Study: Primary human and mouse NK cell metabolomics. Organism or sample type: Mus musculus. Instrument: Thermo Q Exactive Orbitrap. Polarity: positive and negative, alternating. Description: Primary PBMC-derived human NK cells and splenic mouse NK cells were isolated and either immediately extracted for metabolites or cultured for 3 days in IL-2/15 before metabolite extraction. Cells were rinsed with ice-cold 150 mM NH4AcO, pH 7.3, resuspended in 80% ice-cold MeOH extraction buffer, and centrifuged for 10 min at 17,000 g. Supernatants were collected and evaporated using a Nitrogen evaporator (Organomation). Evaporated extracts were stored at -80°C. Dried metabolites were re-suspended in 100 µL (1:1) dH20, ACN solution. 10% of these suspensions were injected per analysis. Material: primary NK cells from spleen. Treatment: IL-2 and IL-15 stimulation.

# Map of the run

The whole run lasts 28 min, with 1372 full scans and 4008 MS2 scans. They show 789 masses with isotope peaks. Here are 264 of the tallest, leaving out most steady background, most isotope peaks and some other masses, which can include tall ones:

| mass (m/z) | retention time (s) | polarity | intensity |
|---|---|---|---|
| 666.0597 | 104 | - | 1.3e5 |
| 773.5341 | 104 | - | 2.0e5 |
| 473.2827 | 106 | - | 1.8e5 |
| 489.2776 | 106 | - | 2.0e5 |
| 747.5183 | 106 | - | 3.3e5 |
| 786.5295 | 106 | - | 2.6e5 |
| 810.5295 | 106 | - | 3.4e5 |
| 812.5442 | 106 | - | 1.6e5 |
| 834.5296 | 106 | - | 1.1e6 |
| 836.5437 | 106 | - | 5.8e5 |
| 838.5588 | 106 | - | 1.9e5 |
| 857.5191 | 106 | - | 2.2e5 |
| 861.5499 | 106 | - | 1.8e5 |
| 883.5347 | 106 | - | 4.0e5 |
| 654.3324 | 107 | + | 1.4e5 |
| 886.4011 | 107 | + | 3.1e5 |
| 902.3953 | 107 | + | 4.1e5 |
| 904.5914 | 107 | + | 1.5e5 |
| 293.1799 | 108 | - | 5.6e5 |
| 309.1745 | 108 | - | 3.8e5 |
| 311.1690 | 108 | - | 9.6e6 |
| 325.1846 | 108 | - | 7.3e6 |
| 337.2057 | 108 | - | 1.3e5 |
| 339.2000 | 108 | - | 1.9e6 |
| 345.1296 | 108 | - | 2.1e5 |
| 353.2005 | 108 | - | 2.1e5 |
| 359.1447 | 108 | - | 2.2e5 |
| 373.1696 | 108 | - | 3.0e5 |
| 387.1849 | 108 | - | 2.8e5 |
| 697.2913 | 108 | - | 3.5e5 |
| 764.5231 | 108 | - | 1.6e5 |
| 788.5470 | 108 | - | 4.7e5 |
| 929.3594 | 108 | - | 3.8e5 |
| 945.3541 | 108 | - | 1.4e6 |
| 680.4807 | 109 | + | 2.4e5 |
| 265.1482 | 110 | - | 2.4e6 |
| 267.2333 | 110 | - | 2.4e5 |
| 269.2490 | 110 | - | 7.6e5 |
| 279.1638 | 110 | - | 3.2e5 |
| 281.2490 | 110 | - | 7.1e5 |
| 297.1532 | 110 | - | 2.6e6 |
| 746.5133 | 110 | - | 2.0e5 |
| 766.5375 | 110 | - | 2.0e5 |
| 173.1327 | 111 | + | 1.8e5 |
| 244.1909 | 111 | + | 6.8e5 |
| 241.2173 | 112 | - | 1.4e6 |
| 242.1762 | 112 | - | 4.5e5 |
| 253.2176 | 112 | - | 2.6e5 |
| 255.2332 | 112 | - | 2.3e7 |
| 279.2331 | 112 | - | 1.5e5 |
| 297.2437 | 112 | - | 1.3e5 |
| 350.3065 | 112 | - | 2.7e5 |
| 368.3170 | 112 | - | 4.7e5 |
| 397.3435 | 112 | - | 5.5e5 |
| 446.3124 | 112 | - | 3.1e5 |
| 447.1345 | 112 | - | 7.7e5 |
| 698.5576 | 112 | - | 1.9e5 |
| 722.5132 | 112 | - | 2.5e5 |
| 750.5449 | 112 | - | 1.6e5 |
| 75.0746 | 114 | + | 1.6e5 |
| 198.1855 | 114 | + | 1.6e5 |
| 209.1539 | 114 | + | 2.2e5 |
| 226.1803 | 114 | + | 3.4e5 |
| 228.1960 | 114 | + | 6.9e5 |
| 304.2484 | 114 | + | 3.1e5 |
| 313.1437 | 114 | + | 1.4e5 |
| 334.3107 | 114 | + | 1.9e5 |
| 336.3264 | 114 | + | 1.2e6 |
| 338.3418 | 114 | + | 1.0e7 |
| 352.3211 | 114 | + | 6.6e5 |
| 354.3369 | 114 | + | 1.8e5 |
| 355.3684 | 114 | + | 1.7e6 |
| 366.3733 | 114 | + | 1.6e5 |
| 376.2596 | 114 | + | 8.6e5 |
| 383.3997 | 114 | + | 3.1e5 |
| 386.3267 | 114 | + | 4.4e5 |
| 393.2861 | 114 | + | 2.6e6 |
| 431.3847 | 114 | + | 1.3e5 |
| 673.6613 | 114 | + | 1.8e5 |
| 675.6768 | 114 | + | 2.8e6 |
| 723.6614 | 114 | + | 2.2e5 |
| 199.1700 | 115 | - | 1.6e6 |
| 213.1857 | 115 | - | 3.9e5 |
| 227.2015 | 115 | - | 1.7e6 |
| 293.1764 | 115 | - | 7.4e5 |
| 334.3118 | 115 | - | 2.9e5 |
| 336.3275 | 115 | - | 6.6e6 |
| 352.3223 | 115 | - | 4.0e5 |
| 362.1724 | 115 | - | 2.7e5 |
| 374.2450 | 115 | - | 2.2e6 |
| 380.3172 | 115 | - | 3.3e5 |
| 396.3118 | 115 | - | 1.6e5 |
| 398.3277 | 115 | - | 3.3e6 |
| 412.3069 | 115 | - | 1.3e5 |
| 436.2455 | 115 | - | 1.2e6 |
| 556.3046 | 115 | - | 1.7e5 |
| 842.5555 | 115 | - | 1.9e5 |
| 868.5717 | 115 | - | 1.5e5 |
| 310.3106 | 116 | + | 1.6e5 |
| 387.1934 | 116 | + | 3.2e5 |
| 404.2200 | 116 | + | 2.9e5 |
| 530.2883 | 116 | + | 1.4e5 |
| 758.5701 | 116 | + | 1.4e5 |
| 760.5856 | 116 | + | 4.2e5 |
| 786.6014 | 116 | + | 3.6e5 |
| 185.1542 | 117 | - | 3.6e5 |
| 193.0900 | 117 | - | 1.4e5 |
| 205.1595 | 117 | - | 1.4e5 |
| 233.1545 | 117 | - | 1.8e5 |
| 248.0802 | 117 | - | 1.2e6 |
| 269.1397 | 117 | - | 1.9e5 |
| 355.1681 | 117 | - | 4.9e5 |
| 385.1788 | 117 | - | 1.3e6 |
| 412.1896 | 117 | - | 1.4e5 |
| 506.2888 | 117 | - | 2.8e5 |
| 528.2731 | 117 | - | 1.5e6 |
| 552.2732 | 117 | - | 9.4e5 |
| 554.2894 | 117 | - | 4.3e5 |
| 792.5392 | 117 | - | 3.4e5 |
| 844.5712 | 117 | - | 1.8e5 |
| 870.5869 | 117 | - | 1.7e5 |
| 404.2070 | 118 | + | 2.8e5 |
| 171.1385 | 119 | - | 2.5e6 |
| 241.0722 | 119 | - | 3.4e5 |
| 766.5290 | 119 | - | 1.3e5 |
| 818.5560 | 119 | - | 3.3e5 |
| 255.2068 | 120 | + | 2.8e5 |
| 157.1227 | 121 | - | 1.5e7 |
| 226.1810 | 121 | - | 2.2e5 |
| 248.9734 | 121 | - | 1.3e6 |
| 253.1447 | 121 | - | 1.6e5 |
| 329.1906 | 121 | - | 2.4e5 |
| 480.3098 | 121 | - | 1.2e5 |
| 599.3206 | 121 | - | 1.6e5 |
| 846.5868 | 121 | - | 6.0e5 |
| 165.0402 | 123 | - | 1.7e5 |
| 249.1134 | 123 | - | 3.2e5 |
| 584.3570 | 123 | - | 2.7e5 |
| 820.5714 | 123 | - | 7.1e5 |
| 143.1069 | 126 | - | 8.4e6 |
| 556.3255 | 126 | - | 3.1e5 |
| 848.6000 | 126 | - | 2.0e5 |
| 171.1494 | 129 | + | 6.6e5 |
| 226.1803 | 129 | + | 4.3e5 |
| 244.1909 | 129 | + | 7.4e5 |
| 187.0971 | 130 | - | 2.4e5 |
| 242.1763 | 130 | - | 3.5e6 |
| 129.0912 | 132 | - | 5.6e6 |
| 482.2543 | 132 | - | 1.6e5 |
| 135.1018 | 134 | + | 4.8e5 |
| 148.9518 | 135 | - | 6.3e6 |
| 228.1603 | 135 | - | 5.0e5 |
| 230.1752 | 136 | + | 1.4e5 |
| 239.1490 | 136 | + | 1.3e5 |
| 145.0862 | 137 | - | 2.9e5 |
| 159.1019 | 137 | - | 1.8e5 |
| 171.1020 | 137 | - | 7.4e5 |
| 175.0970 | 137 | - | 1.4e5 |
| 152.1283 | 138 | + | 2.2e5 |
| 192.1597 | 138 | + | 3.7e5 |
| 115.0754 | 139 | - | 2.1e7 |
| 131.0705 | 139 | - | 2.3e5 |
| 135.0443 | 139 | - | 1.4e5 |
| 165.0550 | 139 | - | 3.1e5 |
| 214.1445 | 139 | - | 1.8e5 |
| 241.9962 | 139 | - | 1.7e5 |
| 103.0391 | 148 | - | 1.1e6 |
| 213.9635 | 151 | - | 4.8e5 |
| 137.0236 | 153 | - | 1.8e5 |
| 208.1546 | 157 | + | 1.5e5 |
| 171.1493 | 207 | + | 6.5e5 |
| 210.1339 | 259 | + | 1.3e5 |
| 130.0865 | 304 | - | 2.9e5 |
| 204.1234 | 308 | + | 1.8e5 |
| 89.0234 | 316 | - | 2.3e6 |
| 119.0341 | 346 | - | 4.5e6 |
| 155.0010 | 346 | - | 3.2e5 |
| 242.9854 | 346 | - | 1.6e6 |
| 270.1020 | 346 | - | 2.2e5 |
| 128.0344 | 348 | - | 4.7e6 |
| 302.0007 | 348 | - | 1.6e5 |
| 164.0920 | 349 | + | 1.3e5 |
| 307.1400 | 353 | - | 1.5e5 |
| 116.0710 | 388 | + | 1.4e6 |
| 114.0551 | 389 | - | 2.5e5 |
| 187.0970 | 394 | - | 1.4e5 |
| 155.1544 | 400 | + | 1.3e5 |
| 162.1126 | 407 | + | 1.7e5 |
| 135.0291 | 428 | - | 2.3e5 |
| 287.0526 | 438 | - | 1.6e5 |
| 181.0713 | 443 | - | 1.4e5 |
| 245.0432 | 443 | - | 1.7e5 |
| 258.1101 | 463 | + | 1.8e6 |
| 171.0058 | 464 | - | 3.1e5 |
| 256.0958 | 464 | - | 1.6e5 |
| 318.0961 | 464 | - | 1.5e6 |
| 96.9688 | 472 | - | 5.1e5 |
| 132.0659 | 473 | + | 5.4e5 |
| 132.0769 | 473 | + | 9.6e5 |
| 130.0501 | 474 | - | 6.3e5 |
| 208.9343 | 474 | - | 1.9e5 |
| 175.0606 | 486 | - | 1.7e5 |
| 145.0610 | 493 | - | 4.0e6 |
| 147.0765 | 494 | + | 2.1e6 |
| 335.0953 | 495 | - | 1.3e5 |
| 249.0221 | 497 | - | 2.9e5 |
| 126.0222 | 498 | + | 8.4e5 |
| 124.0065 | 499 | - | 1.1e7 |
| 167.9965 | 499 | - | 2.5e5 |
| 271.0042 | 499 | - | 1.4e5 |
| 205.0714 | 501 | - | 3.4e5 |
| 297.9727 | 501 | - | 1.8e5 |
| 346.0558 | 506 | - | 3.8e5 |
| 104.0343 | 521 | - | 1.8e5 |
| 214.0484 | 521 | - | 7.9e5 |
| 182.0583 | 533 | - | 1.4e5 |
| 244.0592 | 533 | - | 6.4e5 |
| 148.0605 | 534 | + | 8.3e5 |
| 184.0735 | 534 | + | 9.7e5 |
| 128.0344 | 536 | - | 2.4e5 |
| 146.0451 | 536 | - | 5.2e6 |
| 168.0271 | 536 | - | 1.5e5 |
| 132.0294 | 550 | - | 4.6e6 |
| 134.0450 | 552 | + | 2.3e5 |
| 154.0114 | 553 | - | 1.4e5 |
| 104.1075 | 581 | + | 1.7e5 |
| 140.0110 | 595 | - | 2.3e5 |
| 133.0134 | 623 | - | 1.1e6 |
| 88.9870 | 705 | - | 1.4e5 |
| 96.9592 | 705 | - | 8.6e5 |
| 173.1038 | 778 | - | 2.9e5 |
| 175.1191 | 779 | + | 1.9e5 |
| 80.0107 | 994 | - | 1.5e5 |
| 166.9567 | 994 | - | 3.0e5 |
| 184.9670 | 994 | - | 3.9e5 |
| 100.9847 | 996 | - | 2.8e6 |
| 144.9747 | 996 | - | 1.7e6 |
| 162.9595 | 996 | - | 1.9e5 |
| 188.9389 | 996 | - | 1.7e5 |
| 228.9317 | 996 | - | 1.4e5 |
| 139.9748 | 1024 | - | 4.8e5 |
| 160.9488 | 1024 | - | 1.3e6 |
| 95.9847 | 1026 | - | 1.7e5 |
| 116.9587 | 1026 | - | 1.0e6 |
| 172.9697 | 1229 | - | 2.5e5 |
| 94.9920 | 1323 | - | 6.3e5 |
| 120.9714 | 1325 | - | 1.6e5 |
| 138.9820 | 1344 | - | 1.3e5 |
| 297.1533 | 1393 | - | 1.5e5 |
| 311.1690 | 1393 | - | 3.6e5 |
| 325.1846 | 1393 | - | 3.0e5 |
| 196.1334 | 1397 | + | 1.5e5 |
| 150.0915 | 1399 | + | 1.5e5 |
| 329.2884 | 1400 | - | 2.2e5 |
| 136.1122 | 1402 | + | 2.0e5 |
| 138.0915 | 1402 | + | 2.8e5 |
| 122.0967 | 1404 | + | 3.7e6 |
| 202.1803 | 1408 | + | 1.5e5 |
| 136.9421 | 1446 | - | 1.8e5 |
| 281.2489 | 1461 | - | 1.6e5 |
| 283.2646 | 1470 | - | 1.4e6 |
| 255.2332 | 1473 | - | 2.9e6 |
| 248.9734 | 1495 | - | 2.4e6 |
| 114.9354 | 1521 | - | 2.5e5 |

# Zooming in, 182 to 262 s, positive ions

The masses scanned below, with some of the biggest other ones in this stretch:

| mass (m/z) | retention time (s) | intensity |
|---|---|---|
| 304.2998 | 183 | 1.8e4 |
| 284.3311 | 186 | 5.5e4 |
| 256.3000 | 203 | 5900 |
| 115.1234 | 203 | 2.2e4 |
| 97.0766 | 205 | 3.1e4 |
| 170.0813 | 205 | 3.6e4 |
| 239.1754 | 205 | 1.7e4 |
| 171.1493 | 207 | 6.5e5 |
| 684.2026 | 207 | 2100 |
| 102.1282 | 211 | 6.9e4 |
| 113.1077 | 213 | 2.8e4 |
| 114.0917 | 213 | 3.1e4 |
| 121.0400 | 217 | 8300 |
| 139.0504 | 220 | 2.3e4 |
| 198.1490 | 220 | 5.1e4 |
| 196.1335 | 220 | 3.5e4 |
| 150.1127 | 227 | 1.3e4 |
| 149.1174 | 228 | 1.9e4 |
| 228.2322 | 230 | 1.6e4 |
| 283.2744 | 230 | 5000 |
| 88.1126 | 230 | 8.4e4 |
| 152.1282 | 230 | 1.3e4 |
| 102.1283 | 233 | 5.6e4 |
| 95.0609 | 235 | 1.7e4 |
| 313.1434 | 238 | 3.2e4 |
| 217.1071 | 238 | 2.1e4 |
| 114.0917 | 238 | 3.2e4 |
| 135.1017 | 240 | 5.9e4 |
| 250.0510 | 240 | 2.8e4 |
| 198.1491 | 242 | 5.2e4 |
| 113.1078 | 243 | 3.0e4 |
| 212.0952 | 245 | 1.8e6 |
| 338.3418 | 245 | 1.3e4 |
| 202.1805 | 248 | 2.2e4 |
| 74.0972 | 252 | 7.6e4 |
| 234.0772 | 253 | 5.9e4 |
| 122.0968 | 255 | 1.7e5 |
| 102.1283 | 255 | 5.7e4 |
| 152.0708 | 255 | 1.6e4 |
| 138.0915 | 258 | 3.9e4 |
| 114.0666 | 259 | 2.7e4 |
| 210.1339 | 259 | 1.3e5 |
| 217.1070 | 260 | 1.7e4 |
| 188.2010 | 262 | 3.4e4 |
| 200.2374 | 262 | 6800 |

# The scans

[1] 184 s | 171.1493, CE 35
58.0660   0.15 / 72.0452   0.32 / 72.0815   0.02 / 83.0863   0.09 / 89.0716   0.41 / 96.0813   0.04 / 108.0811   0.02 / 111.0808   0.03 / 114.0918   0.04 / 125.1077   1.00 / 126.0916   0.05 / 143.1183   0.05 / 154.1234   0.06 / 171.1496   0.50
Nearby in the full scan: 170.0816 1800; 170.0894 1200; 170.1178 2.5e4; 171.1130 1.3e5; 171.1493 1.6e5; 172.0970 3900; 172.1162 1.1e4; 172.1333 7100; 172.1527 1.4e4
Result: C9H19N2O+; most likely C9H18N2O as [M+H]+. No structure assigned. Estimated probability 0.80.
Peak formulas, by exact mass: m/z 171.1496 C9H19N2O+ precursor; m/z 154.1234 C9H16NO+ (NH3 lost); m/z 143.1183 C7H15N2O+ (C2H4 lost); m/z 126.0916 C7H12NO+ (C2H7N lost); m/z 125.1077 C7H13N2+ (C2H6O lost); m/z 114.0918 C6H12NO+ (C3H7N lost); m/z 96.0813 C6H10N+ (C3H9NO lost); m/z 89.0716 C3H9N2O+ (C6H10 lost); m/z 83.0863 C6H11+ (C3H8N2O lost); m/z 72.0452 C3H6NO+ (C6H13N lost); m/z 58.0660 C3H8N+

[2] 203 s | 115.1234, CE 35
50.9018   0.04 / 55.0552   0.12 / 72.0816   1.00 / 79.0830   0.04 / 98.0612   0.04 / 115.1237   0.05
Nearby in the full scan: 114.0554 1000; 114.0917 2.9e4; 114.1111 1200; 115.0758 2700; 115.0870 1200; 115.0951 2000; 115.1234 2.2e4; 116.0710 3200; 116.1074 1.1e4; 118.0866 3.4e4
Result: The ion is C6H15N2+. Estimated probability 0.99.
Peak formulas, by exact mass: m/z 115.1237 C6H15N2+ precursor; m/z 72.0816 C4H10N+ (C2H5N lost); m/z 55.0552 C4H7+ (C2H8N2 lost)
Possible structures for C6H14N2 [M+H]+ (probability): 0.08 1-ethylpiperazine, CCN1CCNCC1; 0.04 1,2-diethyl-3-methyldiaziridine, CCN1C(C)N1CC; 0.88 none of these

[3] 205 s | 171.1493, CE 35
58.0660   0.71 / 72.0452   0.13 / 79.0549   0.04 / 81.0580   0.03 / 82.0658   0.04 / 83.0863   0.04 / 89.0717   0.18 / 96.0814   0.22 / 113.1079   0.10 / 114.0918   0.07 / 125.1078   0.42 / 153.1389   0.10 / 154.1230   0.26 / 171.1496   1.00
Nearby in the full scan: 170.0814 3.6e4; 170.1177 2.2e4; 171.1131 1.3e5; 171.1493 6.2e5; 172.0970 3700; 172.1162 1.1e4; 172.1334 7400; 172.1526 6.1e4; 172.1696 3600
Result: C9H19N2O+; most likely C9H18N2O as [M+H]+. No structure assigned. Estimated probability 0.72.
Peak formulas, by exact mass: m/z 171.1496 C9H19N2O+ precursor; m/z 154.1230 C9H16NO+ (NH3 lost); m/z 153.1389 C9H17N2+ (H2O lost); m/z 125.1078 C7H13N2+ (C2H6O lost); m/z 114.0918 C6H12NO+ (C3H7N lost); m/z 113.1079 C6H13N2+ (C3H6O lost); m/z 96.0814 C6H10N+ (C3H9NO lost); m/z 89.0717 C3H9N2O+ (C6H10 lost); m/z 83.0863 C6H11+ (C3H8N2O lost); m/z 82.0658 C5H8N+ (C4H11NO lost); m/z 79.0549 C6H7+; m/z 72.0452 C3H6NO+ (C6H13N lost); m/z 58.0660 C3H8N+
Possible structures for C9H18N2O [M+H]+ (probability): 0.13 6-amino-N-cyclopropylhexanamide, NCCCCCC(=O)NC1CC1; 0.87 none of these

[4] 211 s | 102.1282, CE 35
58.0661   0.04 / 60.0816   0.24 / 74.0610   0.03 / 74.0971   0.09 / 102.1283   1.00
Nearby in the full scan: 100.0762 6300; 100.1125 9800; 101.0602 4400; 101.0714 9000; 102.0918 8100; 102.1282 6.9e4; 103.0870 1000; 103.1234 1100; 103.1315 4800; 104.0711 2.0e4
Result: The ion is C6H16N+. Estimated probability 1.00. Class: Organonitrogen compounds.
Peak formulas, by exact mass: m/z 102.1283 C6H16N+ precursor; m/z 74.0971 C4H12N+ (C2H4 lost); m/z 60.0816 C3H10N+ (C3H6 lost); m/z 58.0661 C3H8N+ (C3H8 lost)

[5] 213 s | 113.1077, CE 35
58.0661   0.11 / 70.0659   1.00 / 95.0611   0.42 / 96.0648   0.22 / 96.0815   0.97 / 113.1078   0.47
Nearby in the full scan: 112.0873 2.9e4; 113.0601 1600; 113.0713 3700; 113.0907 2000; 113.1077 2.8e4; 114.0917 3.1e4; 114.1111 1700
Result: C6H13N2+; most likely C6H12N2 as [M+H]+. No structure assigned. Estimated probability 0.92.
Peak formulas, by exact mass: m/z 113.1078 C6H13N2+ precursor; m/z 96.0815 C6H10N+ (NH3 lost); m/z 70.0659 C4H8N+ (C2H5N lost); m/z 58.0661 C3H8N+ (C3H5N lost)

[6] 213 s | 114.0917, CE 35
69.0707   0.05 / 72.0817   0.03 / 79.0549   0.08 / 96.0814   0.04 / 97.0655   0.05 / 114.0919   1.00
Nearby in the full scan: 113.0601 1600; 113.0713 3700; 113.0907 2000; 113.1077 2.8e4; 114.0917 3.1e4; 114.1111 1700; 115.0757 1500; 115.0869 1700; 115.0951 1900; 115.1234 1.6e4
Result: The ion is C6H12NO+. Estimated probability 1.00.
Peak formulas, by exact mass: m/z 114.0919 C6H12NO+ precursor; m/z 97.0655 C6H9O+ (NH3 lost); m/z 96.0814 C6H10N+ (H2O lost); m/z 79.0549 C6H7+ (H2O + NH3 lost); m/z 72.0817 C4H10N+ (C2H2O lost); m/z 69.0707 C5H9+ (CH3NO lost)

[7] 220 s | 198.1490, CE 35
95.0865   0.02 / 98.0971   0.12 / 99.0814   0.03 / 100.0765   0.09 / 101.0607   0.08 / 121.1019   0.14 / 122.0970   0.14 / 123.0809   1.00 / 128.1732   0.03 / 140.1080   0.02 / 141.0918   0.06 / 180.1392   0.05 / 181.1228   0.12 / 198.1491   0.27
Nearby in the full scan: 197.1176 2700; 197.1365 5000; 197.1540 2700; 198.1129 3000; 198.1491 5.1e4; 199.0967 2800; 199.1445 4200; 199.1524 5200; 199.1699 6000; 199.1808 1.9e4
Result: The ion is C11H20NO2+. Estimated probability 1.00.
Peak formulas, by exact mass: m/z 198.1491 C11H20NO2+ precursor; m/z 181.1228 C11H17O2+ (NH3 lost); m/z 180.1392 C11H18NO+ (H2O lost); m/z 141.0918 C8H13O2+ (C3H7N lost); m/z 123.0809 C8H11O+ (C3H9NO lost); m/z 122.0970 C8H12N+ (C3H8O2 lost); m/z 121.1019 C9H13+ (C2H7NO2 lost); m/z 101.0607 C5H9O2+ (C6H11N lost); m/z 100.0765 C5H10NO+ (C6H10O lost); m/z 98.0971 C6H12N+

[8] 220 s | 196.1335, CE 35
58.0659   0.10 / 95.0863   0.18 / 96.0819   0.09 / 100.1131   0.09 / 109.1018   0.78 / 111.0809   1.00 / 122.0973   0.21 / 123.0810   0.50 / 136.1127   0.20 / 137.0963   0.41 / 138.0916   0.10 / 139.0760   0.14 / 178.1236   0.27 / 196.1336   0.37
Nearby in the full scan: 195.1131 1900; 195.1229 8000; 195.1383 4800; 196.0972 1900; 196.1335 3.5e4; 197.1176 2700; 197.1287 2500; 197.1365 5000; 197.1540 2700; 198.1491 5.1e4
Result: The ion is C11H18NO2+. Estimated probability 0.98.
Peak formulas, by exact mass: m/z 196.1336 C11H18NO2+ precursor; m/z 178.1236 C11H16NO+ (H2O lost); m/z 139.0760 C8H11O2+ (C3H7N lost); m/z 138.0916 C8H12NO+ (C3H6O lost); m/z 137.0963 C9H13O+ (C2H5NO lost); m/z 136.1127 C9H14N+ (C2H4O2 lost); m/z 123.0810 C8H11O+ (C3H7NO lost); m/z 122.0973 C8H12N+ (C3H6O2 lost); m/z 111.0809 C7H11O+ (C4H7NO lost); m/z 109.1018 C8H13+ (C3H5NO2 lost); m/z 100.1131 C6H14N+ (C5H4O2 lost); m/z 96.0819 C6H10N+; m/z 95.0863 C7H11+; m/z 58.0659 C3H8N+

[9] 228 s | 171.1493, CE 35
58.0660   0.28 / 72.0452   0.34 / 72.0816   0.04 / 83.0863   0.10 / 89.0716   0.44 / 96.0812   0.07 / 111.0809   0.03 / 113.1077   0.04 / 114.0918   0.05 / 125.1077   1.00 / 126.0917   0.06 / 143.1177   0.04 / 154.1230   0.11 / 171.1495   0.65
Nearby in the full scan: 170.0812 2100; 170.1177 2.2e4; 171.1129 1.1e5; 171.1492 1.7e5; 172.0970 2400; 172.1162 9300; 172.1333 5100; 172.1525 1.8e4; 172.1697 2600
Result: C9H19N2O+; most likely C9H18N2O as [M+H]+. No structure assigned. Estimated probability 0.72.
Peak formulas, by exact mass: m/z 171.1495 C9H19N2O+ precursor; m/z 154.1230 C9H16NO+ (NH3 lost); m/z 126.0917 C7H12NO+ (C2H7N lost); m/z 125.1077 C7H13N2+ (C2H6O lost); m/z 114.0918 C6H12NO+ (C3H7N lost); m/z 113.1077 C6H13N2+ (C3H6O lost); m/z 96.0812 C6H10N+ (C3H9NO lost); m/z 89.0716 C3H9N2O+ (C6H10 lost); m/z 83.0863 C6H11+ (C3H8N2O lost); m/z 72.0816 C4H10N+ (C5H9NO lost); m/z 72.0452 C3H6NO+ (C6H13N lost); m/z 58.0660 C3H8N+
Possible structures for C9H18N2O [M+H]+ (probability): 0.13 6-amino-N-cyclopropylhexanamide, NCCCCCC(=O)NC1CC1; 0.87 none of these

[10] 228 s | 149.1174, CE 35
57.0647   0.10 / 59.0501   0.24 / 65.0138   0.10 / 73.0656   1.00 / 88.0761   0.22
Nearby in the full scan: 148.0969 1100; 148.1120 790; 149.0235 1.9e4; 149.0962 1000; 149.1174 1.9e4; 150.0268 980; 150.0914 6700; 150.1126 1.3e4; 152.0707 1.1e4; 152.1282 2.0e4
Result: The ion is C7H17O3+. Estimated probability 0.98.
Peak formulas, by exact mass: m/z 73.0656 C4H9O+ (C3H8O2 lost); m/z 59.0501 C3H7O+ (C4H10O2 lost)

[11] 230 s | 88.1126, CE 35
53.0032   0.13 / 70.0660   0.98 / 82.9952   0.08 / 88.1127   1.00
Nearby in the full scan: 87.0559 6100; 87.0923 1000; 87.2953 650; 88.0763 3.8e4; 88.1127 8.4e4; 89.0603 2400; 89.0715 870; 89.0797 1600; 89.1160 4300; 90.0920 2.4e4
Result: Tentative composition C5H14N+.

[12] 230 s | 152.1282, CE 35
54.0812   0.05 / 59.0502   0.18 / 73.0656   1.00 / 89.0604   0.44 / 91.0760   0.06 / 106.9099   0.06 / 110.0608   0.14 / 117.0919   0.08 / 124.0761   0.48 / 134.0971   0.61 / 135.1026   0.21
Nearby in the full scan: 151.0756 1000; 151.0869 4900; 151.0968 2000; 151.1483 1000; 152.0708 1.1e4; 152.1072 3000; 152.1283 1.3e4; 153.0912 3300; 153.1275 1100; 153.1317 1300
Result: [M+NH4]+ of C6H14O3; a weak lead is 2-(2-Ethoxyethoxy)ethanol, CCOCCOCCO or something close to it. Estimated probability 0.52. Class: Organooxygen compounds. The spectrum may be mixed.
Peak formulas, by exact mass: m/z 117.0919 C6H13O2+ (H2O + NH3 lost); m/z 91.0760 C4H11O2+ (C2H7NO lost); m/z 89.0604 C4H9O2+; m/z 73.0656 C4H9O+; m/z 59.0502 C3H7O+
Possible structures for C6H14O3 [M+NH4]+ (probability): 0.49 2-(2-Ethoxyethoxy)ethanol, CCOCCOCCO; 0.51 none of these

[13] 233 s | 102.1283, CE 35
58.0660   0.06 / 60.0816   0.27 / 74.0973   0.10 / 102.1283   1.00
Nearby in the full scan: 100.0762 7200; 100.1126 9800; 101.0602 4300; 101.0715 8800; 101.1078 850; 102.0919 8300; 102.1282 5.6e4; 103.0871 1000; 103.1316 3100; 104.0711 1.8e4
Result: The ion is C6H16N+. Estimated probability 1.00. Class: Organonitrogen compounds.
Peak formulas, by exact mass: m/z 102.1283 C6H16N+ precursor; m/z 74.0973 C4H12N+ (C2H4 lost); m/z 60.0816 C3H10N+ (C3H6 lost); m/z 58.0660 C3H8N+ (C3H8 lost)

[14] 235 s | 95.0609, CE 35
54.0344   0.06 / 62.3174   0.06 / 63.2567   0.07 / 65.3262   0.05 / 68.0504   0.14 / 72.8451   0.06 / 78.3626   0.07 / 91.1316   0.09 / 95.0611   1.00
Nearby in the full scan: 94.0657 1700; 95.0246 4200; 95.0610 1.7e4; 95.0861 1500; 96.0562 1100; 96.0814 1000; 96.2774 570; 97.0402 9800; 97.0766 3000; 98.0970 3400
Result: The ion is C5H7N2+.

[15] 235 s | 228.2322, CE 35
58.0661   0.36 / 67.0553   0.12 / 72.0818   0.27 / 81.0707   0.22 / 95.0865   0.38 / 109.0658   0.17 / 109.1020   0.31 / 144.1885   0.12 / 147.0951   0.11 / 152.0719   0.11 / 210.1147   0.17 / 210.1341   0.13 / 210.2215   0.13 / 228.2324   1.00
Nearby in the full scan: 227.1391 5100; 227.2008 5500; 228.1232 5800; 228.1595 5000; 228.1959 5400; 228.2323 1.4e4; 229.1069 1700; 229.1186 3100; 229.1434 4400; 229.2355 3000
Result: Tentative composition C14H30NO+. Estimated probability 0.79. The spectrum may be mixed.
Peak formulas, by exact mass: m/z 228.2324 C14H30NO+ precursor; m/z 210.2215 C14H28N+ (H2O lost); m/z 109.1020 C8H13+; m/z 95.0865 C7H11+; m/z 81.0707 C6H9+; m/z 72.0818 C4H10N+; m/z 67.0553 C5H7+; m/z 58.0661 C3H8N+

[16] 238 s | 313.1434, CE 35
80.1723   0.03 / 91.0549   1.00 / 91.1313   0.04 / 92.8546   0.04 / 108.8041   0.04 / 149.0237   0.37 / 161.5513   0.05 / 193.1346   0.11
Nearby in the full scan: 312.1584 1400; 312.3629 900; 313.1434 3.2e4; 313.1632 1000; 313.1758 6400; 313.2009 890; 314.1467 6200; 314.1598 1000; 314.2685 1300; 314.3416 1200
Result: Likely Benzyl butyl phthalate, CCCCOC(=O)c1ccccc1C(=O)OCc1ccccc1 or a close isomer (C19H20O4, [M+H]+). Estimated probability 0.86. Class: Benzene and substituted derivatives.
Peak formulas, by exact mass: m/z 149.0237 C8H5O3+; m/z 91.0549 C7H7+

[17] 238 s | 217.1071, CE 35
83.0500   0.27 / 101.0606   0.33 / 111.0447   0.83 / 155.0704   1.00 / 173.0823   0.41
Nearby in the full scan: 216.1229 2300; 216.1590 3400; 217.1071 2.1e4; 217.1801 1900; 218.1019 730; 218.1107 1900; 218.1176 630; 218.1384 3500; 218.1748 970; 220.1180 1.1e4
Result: The ion is C10H17O5+. Estimated probability 0.95.
Peak formulas, by exact mass: m/z 173.0823 C8H13O4+ (C2H4O lost); m/z 155.0704 C8H11O3+ (C2H6O2 lost); m/z 111.0447 C6H7O2+; m/z 101.0606 C5H9O2+; m/z 83.0500 C5H7O+

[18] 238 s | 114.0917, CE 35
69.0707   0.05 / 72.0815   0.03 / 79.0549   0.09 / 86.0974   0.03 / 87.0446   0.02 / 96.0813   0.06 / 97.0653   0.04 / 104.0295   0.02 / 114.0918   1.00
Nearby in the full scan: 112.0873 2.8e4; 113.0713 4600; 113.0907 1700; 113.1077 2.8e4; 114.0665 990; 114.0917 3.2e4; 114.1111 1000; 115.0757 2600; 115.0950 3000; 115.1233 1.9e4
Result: C6H12NO+; most likely C6H11NO as [M+H]+. No structure assigned. Estimated probability 0.88.
Peak formulas, by exact mass: m/z 114.0918 C6H12NO+ precursor; m/z 97.0653 C6H9O+ (NH3 lost); m/z 96.0813 C6H10N+ (H2O lost); m/z 86.0974 C5H12N+ (CO lost); m/z 79.0549 C6H7+ (H2O + NH3 lost); m/z 72.0815 C4H10N+ (C2H2O lost); m/z 69.0707 C5H9+ (CH3NO lost)
Possible structures for C6H11NO [M+H]+ (probability): 0.35 Caprolactam, OC1=NCCCCC1; 0.65 none of these

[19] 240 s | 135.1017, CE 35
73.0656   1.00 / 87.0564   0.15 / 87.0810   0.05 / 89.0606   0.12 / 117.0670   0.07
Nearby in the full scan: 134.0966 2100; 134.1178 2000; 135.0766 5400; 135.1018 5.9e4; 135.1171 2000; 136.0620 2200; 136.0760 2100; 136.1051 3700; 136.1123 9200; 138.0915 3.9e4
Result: Tentatively 2-(2-Ethoxyethoxy)ethanol, CCOCCOCCO (C6H14O3, [M+H]+). Estimated probability 0.60. Class: Organooxygen compounds.
Peak formulas, by exact mass: m/z 89.0606 C4H9O2+ (C2H6O lost); m/z 87.0810 C5H11O+ (CH4O2 lost); m/z 73.0656 C4H9O+ (C2H6O2 lost)
Possible structures for C6H14O3 [M+H]+ (probability): 0.60 2-(2-Ethoxyethoxy)ethanol, CCOCCOCCO; 0.03 2-(3-methoxypropoxy)ethanol, COCCCOCCO; 0.37 none of these

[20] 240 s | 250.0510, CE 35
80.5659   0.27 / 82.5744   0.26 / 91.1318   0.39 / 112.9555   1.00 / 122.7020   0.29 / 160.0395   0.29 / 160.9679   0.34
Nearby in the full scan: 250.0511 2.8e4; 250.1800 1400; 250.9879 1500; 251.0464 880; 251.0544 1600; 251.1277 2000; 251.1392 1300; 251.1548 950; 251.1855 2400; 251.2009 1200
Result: The ion is C7H17KNO4S+. Another ion of the same compound would help confirm this. Some main peaks are unassigned, so the spectrum may be mixed.

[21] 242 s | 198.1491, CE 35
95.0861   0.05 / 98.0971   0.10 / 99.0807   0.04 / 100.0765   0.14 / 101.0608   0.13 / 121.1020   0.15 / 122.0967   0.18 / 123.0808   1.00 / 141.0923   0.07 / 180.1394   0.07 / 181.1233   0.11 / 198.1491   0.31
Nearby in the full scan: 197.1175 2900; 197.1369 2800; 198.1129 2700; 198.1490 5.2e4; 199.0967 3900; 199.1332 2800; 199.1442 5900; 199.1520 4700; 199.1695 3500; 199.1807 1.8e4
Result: The ion is C11H20NO2+. Estimated probability 1.00.
Peak formulas, by exact mass: m/z 198.1491 C11H20NO2+ precursor; m/z 181.1233 C11H17O2+ (NH3 lost); m/z 180.1394 C11H18NO+ (H2O lost); m/z 141.0923 C8H13O2+ (C3H7N lost); m/z 123.0808 C8H11O+ (C3H9NO lost); m/z 122.0967 C8H12N+ (C3H8O2 lost); m/z 121.1020 C9H13+ (C2H7NO2 lost); m/z 101.0608 C5H9O2+ (C6H11N lost); m/z 100.0765 C5H10NO+ (C6H10O lost); m/z 98.0971 C6H12N+; m/z 95.0861 C7H11+

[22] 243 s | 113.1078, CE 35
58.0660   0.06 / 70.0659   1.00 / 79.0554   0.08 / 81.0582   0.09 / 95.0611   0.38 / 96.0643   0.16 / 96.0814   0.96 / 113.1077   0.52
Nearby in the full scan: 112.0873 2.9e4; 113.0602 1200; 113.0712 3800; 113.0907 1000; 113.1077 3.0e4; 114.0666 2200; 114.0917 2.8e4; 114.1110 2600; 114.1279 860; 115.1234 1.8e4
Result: C6H13N2+; most likely C6H12N2 as [M+H]+. No structure assigned. Estimated probability 0.88.
Peak formulas, by exact mass: m/z 113.1077 C6H13N2+ precursor; m/z 96.0814 C6H10N+ (NH3 lost); m/z 70.0659 C4H8N+ (C2H5N lost); m/z 58.0660 C3H8N+ (C3H5N lost)

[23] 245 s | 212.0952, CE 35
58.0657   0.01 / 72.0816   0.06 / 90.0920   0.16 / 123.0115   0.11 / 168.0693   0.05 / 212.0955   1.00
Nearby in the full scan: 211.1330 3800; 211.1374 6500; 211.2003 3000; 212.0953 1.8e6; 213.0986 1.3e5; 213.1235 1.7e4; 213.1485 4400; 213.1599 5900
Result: The ion is C7H18NO4S+. Estimated probability 1.00. Class: Organic sulfonic acids and derivatives.
Peak formulas, by exact mass: m/z 212.0955 C7H18NO4S+ precursor; m/z 168.0693 C5H14NO3S+ (C2H4O lost); m/z 123.0115 C3H7O3S+ (C4H11NO lost); m/z 90.0920 C4H12NO+; m/z 72.0816 C4H10N+

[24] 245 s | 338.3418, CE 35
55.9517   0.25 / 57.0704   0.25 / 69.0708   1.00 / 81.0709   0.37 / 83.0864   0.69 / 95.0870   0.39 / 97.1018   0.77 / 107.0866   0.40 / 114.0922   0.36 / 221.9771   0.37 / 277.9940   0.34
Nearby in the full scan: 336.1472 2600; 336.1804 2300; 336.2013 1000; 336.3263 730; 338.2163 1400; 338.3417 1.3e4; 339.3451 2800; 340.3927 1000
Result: C22H44NO+; most likely C22H43NO as [M+H]+. No structure assigned. Estimated probability 0.90.
Peak formulas, by exact mass: m/z 114.0922 C6H12NO+; m/z 107.0866 C8H11+; m/z 97.1018 C7H13+; m/z 95.0870 C7H11+; m/z 83.0864 C6H11+; m/z 81.0709 C6H9+; m/z 69.0708 C5H9+; m/z 57.0704 C4H9+

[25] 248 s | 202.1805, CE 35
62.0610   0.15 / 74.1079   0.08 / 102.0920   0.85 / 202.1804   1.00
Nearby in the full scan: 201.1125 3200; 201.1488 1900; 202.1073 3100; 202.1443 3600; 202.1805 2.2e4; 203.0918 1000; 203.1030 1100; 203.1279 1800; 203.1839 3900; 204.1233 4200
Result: The ion is C11H24NO2+. Estimated probability 0.93.
Peak formulas, by exact mass: m/z 202.1804 C11H24NO2+ precursor; m/z 102.0920 C5H12NO+; m/z 62.0610 C2H8NO+

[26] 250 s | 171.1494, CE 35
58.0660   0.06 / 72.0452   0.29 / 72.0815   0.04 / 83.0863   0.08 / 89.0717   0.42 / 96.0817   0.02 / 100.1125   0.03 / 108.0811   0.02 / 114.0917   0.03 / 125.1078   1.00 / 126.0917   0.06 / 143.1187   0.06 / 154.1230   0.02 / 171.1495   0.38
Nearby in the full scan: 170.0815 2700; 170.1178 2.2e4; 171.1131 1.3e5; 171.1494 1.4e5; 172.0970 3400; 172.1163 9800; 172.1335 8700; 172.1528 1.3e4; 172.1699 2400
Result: C9H19N2O+; most likely C9H18N2O as [M+H]+. No structure assigned. Estimated probability 0.80. The spectrum may be mixed.
Peak formulas, by exact mass: m/z 171.1495 C9H19N2O+ precursor; m/z 143.1187 C7H15N2O+ (C2H4 lost); m/z 126.0917 C7H12NO+ (C2H7N lost); m/z 125.1078 C7H13N2+ (C2H6O lost); m/z 89.0717 C3H9N2O+ (C6H10 lost); m/z 83.0863 C6H11+ (C3H8N2O lost); m/z 72.0452 C3H6NO+ (C6H13N lost); m/z 58.0660 C3H8N+

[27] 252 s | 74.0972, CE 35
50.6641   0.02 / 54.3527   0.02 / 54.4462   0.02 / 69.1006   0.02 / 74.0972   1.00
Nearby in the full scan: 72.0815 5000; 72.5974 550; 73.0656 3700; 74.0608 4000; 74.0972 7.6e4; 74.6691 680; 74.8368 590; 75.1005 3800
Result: The ion is C4H12N+. May be an in-source fragment.

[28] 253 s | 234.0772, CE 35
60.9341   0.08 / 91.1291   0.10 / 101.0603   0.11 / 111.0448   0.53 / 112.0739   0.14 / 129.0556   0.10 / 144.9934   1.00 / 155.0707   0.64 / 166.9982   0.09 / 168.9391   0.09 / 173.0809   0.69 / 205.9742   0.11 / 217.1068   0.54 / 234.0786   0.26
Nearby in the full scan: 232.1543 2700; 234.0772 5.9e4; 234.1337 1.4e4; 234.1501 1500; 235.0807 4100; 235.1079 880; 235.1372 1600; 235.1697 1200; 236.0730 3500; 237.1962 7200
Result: C7H17NNaO4S+; most likely C7H17NO4S as [M+Na]+. No structure assigned. Estimated probability 0.73. Class: Organic sulfonic acids and derivatives.
Peak formulas, by exact mass: m/z 234.0786 C7H17NNaO4S+ precursor; m/z 173.0809 C6H14NaO4+ (CH3NS lost); m/z 144.9934 C3H6NaO3S+ (C4H11NO lost); m/z 129.0556 C6H9O3+; m/z 112.0739 C4H11NNaO+; m/z 111.0448 C6H7O2+; m/z 101.0603 C5H9O2+
Possible structures for C7H17NO4S [M+Na]+ (probability): 0.34 C[N+](C)(CCO)CCCS(=O)(=O)[O-]; 0.66 none of these

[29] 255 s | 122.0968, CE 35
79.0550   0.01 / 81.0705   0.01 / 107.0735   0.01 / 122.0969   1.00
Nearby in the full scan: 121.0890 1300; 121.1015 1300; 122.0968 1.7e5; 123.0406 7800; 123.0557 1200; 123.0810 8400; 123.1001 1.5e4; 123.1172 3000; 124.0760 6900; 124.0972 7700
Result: The ion is C8H12N+. Estimated probability 1.00.
Peak formulas, by exact mass: m/z 122.0969 C8H12N+ precursor; m/z 81.0705 C6H9+ (C2H3N lost); m/z 79.0550 C6H7+ (C2H5N lost)

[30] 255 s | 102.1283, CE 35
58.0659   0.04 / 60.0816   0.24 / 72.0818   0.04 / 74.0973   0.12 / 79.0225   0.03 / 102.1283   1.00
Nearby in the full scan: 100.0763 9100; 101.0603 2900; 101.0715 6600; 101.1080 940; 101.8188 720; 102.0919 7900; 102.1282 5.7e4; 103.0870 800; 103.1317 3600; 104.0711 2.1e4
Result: The ion is C6H16N+. Estimated probability 1.00. Class: Organonitrogen compounds.
Peak formulas, by exact mass: m/z 102.1283 C6H16N+ precursor; m/z 74.0973 C4H12N+ (C2H4 lost); m/z 72.0818 C4H10N+ (C2H6 lost); m/z 60.0816 C3H10N+ (C3H6 lost); m/z 58.0659 C3H8N+ (C3H8 lost)

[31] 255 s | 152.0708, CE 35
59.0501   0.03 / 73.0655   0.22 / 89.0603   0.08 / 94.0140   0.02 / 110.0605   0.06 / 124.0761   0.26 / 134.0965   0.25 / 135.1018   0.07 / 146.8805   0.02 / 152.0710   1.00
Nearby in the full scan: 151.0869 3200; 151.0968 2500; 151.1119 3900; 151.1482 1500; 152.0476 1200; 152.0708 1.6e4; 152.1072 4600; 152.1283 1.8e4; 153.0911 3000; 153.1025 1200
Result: The ion is C8H10NO2+. The spectrum may be mixed.

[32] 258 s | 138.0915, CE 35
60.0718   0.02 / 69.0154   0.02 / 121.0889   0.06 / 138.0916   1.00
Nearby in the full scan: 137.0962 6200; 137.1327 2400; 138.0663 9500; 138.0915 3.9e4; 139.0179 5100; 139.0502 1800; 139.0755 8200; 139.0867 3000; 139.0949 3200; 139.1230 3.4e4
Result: Tentative composition C8H12NO+. Estimated probability 0.71.

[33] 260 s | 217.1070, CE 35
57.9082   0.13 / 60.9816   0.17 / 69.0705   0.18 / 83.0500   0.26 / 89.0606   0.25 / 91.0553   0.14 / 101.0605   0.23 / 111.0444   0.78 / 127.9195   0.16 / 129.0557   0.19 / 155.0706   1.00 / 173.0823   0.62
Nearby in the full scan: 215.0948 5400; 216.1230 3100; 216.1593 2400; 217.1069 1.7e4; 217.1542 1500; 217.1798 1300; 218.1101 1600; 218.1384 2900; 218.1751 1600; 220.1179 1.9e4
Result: C10H17O5+; most likely C10H16O5 as [M+H]+. No structure assigned. Estimated probability 0.78.
Peak formulas, by exact mass: m/z 173.0823 C8H13O4+ (C2H4O lost); m/z 155.0706 C8H11O3+ (C2H6O2 lost); m/z 129.0557 C6H9O3+ (C4H8O2 lost); m/z 111.0444 C6H7O2+; m/z 101.0605 C5H9O2+; m/z 91.0553 C7H7+; m/z 89.0606 C4H9O2+; m/z 83.0500 C5H7O+; m/z 69.0705 C5H9+

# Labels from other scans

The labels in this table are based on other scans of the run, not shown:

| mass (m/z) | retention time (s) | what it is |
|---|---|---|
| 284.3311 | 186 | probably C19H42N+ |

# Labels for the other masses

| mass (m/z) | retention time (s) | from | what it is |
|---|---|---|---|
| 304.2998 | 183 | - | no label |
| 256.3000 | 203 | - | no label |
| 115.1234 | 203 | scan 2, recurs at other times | C6H15N2+ (perhaps background, or a peak's tail) |
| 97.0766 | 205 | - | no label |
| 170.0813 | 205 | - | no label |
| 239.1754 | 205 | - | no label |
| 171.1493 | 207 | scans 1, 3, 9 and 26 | probably C9H18N2O [M+H]+ |
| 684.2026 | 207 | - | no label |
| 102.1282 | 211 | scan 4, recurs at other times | C6H16N+ (perhaps background, or a peak's tail) |
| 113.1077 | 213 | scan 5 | probably C6H12N2 [M+H]+ |
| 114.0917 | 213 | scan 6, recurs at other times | C6H12NO+ (perhaps background, or a peak's tail) |
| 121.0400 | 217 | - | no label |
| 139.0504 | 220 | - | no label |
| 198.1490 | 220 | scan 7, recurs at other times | C11H20NO2+ (perhaps background, or a peak's tail) |
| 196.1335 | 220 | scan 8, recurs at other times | C11H18NO2+ (perhaps background, or a peak's tail) |
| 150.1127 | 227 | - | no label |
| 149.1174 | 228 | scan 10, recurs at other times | C7H17O3+ (perhaps background, or a peak's tail) |
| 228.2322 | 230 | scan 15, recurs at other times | tentatively C14H30NO+ (the spectrum may be mixed) (perhaps background, or a peak's tail) |
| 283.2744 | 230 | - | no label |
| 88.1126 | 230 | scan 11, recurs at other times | tentatively C5H14N+ (perhaps background, or a peak's tail) |
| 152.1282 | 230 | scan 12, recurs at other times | tentatively 2-(2-Ethoxyethoxy)ethanol or an isomer, C6H14O3 [M+NH4]+ (the spectrum may be mixed), usually a lab contaminant (perhaps background, or a peak's tail) |
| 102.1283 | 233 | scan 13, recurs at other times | C6H16N+ (perhaps background, or a peak's tail) |
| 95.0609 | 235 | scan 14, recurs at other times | probably C5H7N2+ (perhaps background, or a peak's tail) |
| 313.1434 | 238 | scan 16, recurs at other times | likely Benzyl butyl phthalate or an isomer, C19H20O4 [M+H]+, usually a lab contaminant (perhaps background, or a peak's tail) |
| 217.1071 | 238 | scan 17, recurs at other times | C10H17O5+ (perhaps background, or a peak's tail) |
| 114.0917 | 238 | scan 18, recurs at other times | probably C6H11NO [M+H]+ (perhaps background, or a peak's tail) |
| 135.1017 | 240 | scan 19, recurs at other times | tentatively 2-(2-Ethoxyethoxy)ethanol, C6H14O3 [M+H]+, usually a lab contaminant (perhaps background, or a peak's tail) |
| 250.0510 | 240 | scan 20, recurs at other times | probably C7H17KNO4S+ (the spectrum may be mixed) (perhaps background, or a peak's tail) |
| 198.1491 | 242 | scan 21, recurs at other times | C11H20NO2+ (perhaps background, or a peak's tail) |
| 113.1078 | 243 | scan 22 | probably C6H12N2 [M+H]+ |
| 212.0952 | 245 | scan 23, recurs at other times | C7H18NO4S+ (perhaps background, or a peak's tail) |
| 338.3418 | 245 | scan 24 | probably C22H43NO [M+H]+ |
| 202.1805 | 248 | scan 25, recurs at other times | C11H24NO2+ (perhaps background, or a peak's tail) |
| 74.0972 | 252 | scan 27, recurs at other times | probably C4H12N+ (perhaps background, or a peak's tail) |
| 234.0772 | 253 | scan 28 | probably C7H17NO4S [M+Na]+ |
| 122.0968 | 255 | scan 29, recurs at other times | C8H12N+ (perhaps background, or a peak's tail) |
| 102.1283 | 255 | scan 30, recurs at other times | C6H16N+ (perhaps background, or a peak's tail) |
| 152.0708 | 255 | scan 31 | probably C8H10NO2+ (the spectrum may be mixed) |
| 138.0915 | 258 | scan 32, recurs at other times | tentatively C8H12NO+ (perhaps background, or a peak's tail) |
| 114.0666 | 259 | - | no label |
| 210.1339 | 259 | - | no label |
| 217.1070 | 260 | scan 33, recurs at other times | probably C10H16O5 [M+H]+ (perhaps background, or a peak's tail) |
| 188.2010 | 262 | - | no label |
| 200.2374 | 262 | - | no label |